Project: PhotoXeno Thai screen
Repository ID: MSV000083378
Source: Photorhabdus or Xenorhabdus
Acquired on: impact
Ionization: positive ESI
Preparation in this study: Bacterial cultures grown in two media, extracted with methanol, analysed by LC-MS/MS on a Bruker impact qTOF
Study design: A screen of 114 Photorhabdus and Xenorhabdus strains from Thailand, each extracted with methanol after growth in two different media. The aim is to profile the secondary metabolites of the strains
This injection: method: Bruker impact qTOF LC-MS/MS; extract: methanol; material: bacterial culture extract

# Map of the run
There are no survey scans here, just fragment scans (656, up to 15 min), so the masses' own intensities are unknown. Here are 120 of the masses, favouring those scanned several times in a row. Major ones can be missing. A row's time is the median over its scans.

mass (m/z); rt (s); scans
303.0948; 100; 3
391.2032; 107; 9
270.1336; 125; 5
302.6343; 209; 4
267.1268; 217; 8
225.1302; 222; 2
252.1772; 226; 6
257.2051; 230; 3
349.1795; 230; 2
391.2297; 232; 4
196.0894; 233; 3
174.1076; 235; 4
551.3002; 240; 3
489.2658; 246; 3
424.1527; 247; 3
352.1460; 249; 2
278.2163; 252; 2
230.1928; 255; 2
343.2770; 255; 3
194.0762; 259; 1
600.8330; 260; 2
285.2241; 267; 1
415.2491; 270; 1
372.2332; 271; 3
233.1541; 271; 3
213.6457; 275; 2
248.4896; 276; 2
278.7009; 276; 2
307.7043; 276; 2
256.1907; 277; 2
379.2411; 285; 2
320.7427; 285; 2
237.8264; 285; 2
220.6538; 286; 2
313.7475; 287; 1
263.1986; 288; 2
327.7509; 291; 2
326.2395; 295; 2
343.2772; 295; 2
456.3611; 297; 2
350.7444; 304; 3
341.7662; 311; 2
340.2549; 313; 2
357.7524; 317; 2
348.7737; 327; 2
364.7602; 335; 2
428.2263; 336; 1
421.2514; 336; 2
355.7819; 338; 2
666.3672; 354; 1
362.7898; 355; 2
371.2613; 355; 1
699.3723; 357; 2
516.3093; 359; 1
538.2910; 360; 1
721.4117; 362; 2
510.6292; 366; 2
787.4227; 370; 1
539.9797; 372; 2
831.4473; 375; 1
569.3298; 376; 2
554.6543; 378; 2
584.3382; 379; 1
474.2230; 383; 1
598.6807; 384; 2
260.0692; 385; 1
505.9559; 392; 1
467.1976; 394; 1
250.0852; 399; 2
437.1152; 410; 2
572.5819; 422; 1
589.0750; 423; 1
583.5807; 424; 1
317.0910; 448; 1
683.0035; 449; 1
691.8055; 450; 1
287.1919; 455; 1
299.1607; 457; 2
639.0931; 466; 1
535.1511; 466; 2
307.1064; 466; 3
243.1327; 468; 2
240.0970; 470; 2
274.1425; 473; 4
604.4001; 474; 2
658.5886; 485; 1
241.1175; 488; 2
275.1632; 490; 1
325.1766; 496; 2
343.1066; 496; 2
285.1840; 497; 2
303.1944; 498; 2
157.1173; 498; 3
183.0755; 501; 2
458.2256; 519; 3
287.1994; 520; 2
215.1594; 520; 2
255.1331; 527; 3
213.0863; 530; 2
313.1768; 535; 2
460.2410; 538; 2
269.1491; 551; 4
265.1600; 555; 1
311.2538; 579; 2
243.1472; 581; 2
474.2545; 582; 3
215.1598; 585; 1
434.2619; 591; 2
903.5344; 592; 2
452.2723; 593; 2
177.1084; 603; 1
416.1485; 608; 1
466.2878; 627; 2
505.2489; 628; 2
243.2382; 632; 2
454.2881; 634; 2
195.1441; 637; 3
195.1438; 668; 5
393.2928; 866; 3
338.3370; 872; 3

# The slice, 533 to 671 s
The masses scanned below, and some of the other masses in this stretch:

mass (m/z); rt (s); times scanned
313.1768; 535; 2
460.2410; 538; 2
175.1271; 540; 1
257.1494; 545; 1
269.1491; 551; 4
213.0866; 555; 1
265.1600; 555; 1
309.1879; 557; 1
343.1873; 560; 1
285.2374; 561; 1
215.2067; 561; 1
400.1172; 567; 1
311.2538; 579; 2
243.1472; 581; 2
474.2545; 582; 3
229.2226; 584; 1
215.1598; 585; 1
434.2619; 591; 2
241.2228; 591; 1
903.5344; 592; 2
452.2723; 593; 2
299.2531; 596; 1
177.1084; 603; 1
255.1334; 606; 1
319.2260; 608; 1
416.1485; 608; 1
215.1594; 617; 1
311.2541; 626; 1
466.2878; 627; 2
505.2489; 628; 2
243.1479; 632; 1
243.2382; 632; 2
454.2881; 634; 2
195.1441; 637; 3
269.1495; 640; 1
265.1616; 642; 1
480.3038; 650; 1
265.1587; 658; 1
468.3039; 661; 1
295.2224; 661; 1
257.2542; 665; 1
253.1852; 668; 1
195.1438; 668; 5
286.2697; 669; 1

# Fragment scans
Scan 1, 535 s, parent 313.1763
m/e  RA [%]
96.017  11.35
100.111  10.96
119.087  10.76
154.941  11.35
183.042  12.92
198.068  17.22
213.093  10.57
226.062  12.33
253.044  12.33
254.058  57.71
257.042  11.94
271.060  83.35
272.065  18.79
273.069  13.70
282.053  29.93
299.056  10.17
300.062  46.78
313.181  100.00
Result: Low-mass fragments fit 100.111 C6H14N+, 96.017 C3H2N3O+.

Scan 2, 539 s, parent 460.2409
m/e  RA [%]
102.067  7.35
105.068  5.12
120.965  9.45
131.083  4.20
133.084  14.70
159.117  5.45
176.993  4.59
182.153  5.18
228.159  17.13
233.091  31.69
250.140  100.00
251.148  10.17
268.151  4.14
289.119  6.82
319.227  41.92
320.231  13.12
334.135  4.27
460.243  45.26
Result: Likely formula C20H40NO7P ([M+Na]+, ion C20H40NNaO7P+). (p = 0.73).
Peak assignments:
460.243 C20H40NNaO7P+ precursor
334.135 C12H26NNaO6P+
228.159 C12H22NO3+
182.153 C11H20NO+
159.117 C12H15+

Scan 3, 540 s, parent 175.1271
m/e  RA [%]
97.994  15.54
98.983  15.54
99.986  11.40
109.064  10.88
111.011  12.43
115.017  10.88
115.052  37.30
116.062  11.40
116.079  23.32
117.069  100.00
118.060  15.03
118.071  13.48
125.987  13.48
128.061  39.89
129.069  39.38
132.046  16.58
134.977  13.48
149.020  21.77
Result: Not annotated.

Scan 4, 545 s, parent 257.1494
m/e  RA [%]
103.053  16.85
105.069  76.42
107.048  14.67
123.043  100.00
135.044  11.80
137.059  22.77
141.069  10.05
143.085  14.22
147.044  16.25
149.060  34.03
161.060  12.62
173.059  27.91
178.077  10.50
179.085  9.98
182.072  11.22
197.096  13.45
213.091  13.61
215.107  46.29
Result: Candidate ion formulas, none certain: C17H21O2+ 0.38.

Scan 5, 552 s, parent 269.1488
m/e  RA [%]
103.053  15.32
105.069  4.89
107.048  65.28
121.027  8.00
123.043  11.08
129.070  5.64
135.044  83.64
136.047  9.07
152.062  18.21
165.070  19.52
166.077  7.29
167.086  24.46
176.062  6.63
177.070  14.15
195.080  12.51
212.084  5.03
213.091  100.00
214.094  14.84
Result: Ion formula probably C18H21O2+. This scan alone may not settle the call. (p = 0.52).
Peak assignments:
213.091 C14H13O2+ (loss of C4H8)
195.080 C14H11O+ (loss of C4H10O)
167.086 C13H11+
165.070 C13H9+
135.044 C8H7O2+
129.070 C10H9+
123.043 C7H7O2+
121.027 C7H5O2+
107.048 C7H7O+
105.069 C8H9+
103.053 C8H7+

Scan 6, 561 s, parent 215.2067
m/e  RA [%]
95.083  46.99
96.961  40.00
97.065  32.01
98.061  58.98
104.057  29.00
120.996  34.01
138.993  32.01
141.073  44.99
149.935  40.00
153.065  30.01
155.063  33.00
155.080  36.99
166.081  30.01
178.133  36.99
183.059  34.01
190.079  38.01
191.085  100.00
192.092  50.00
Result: No annotation.

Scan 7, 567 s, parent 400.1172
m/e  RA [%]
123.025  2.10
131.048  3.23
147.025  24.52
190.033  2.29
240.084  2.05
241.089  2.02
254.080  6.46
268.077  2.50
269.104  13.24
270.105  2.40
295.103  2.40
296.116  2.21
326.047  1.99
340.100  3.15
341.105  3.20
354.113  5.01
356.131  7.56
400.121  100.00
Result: Neutral losses: CH2O2 to 354.113, C2H4O2 to 340.100, C5H8O4 to 268.077.

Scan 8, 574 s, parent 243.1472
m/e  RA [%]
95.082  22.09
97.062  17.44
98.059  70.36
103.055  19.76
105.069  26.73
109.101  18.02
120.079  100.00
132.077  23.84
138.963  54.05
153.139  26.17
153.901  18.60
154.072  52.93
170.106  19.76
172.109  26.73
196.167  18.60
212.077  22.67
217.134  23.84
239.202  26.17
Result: Ion formula probably C15H19N2O+. This scan alone may not settle the call. Some main peaks are unassigned, so the spectrum may be mixed.

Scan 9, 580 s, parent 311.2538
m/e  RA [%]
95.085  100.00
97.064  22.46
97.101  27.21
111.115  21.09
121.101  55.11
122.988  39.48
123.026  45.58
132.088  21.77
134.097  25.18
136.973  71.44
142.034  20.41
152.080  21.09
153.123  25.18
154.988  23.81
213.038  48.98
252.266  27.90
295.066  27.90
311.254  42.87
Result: Ion formula probably C19H35O3+. This scan alone may not settle the call. Some main peaks are unassigned, so the spectrum may be mixed.

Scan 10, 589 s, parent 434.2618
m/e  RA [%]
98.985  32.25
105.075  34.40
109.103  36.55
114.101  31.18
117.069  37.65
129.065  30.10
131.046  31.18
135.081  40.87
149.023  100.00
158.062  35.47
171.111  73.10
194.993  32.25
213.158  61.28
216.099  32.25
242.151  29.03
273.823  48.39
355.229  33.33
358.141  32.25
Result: Ion formula probably C21H41NO6P+. This ion alone may not settle the call.

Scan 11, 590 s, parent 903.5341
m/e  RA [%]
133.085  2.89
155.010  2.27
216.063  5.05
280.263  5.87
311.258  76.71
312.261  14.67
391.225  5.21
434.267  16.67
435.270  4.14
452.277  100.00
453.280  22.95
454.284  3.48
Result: Ion formula probably C42H85N2O14P2+. (p = 0.82). Likely class: Glycerophospholipids.
Peak assignments:
280.263 C18H34NO+

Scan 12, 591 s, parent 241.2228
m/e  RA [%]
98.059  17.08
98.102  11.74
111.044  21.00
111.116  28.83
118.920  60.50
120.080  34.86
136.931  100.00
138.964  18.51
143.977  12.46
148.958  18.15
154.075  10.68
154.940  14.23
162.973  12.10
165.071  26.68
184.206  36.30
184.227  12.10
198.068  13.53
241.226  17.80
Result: Unknown.

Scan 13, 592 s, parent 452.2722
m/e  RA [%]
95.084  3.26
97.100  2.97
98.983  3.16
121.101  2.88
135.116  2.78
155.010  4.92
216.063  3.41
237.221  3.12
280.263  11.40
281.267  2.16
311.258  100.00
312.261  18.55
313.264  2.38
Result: Lipid: LPE 16:1 (C21H42NO7P, [M+H]+).
Peak assignments:
311.258 C19H35O3+
280.263 C18H34NO+

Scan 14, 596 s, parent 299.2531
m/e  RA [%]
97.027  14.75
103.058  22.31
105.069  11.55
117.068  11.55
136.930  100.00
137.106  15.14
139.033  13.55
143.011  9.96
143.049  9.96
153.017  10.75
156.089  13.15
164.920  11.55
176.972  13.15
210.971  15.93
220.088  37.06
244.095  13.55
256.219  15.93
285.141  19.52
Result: Ion formula probably C18H35O3+. This scan alone may not settle the call. Some main peaks are unassigned, so the spectrum may be mixed.

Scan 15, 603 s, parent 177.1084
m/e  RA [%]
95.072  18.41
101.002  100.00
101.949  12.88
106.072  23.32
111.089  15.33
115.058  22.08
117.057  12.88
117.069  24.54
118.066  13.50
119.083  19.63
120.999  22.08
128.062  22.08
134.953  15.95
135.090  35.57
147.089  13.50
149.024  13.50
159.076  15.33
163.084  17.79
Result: Unknown.

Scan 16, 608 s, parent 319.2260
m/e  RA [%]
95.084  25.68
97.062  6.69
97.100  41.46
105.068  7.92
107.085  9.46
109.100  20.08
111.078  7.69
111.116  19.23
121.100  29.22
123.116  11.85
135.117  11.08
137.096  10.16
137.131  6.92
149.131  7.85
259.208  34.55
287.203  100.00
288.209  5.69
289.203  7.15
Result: Neutral losses: C2H4O2 to 259.208. Low-mass fragments fit 135.117 C10H15+, 111.116 C8H15+, 97.100 C7H13+. Candidate ion formulas, none certain: C17H35O3S+ 0.48.

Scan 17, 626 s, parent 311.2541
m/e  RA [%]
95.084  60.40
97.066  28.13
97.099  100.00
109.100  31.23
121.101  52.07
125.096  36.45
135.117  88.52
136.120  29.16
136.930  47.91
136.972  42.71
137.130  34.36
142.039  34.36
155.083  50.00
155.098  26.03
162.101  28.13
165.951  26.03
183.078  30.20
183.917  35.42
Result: Low-mass fragments fit 135.117 C10H15+, 121.101 C9H13+, 97.099 C7H13+. Candidate ion formulas, none certain: C19H35O3+ 0.31.

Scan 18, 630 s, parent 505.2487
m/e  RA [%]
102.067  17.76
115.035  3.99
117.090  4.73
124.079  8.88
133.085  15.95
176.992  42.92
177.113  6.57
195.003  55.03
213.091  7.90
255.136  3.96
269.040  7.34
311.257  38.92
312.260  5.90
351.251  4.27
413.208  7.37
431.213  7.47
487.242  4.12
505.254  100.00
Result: Likely formula C22H43O9P ([M+Na]+, ion C22H43NaO9P+). (p = 0.97). Likely class: Glycerophospholipids.
Peak assignments:
505.254 C22H43NaO9P+ precursor
487.242 C22H41NaO8P+ (loss of H2O)
213.091 C14H13O2+
117.090 C6H13O2+
115.035 C3H8NaO3+

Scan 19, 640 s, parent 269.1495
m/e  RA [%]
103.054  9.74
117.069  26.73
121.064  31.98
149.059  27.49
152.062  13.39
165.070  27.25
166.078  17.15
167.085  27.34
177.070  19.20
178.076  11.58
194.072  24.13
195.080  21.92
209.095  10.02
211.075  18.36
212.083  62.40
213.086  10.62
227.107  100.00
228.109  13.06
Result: Candidate ion formulas, none certain: C18H21O2+ 0.42.

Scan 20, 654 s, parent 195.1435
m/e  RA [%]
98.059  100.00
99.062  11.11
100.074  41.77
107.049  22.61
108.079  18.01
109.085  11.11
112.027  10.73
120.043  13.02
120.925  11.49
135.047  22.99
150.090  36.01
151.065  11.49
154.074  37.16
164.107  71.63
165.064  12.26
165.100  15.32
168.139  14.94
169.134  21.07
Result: Unknown.

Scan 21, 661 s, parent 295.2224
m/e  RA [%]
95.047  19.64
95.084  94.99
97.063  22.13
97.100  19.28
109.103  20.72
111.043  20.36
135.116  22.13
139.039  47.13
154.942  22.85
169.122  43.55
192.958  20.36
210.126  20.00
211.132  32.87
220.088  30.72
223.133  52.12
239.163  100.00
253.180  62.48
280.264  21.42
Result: Low-mass fragments fit 97.100 C7H13+.

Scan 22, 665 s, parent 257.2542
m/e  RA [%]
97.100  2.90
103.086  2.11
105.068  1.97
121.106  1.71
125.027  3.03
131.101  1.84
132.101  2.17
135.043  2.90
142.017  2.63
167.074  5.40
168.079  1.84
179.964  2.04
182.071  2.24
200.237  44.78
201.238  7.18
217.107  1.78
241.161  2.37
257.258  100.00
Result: Ion formula probably C15H33N2O+. This scan alone may not settle the call. (p = 0.65).
Peak assignments:
257.258 C15H33N2O+ precursor
200.237 C13H30N+ (loss of C2H3NO)
105.068 C8H9+
103.086 C4H11N2O+
97.100 C7H13+

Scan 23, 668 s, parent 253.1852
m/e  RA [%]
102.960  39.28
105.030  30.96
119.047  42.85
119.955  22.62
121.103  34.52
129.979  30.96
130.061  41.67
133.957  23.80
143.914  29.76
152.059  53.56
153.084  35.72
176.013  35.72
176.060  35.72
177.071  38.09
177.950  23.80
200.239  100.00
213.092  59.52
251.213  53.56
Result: Unassigned.

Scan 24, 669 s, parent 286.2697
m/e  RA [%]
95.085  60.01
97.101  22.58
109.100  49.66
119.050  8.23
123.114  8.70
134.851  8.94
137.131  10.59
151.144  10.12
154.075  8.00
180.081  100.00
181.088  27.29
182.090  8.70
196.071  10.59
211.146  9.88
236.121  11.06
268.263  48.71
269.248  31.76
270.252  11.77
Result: Ion formula probably C17H36NO2+. (p = 0.71).
Peak assignments:
269.248 C17H33O2+ (loss of NH3)
268.263 C17H34NO+ (loss of H2O)
137.131 C10H17+
109.100 C8H13+
97.101 C7H13+
95.085 C7H11+

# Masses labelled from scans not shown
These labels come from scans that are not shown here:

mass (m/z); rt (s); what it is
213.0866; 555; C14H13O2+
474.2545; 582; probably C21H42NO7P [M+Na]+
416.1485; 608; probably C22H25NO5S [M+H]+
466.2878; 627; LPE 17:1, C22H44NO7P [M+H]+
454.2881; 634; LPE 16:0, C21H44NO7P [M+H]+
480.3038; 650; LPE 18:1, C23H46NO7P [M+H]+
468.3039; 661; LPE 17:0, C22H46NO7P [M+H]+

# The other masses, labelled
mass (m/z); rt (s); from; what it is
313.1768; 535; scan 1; unknown
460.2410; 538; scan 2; probably C20H40NO7P [M+Na]+
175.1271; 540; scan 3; unknown
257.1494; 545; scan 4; unknown
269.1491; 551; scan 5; tentatively C18H21O2+
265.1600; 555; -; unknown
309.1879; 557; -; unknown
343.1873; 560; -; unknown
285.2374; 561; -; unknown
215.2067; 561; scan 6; unknown
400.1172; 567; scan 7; unknown
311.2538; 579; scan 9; tentatively C19H35O3+ (the spectrum may be mixed)
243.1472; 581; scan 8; tentatively C15H19N2O+ (the spectrum may be mixed)
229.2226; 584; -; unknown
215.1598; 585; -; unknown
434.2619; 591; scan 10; tentatively C21H41NO6P+
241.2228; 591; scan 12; unknown
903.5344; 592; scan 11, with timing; probably [2M+H]+ of the molecule that gives 452.2723 (LPE 16:1)
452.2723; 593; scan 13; LPE 16:1, C21H42NO7P [M+H]+
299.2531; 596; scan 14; tentatively C18H35O3+ (the spectrum may be mixed)
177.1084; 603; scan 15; unknown
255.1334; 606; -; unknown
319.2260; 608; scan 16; unknown
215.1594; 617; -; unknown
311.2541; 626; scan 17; unknown
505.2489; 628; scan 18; probably C22H43O9P [M+Na]+
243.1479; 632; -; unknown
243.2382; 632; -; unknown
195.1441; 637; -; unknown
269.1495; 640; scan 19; unknown
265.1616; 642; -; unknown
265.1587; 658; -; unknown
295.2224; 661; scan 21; unknown
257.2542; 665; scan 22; tentatively C15H33N2O+
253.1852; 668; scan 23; unknown
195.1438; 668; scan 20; unknown
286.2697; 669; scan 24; tentatively C17H36NO2+

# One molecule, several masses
- At 593 s, 2 masses probably come from one molecule, LPE 16:1 (C21H42NO7P): 452.2723 [M+H]+ and 903.5344 [2M+H]+.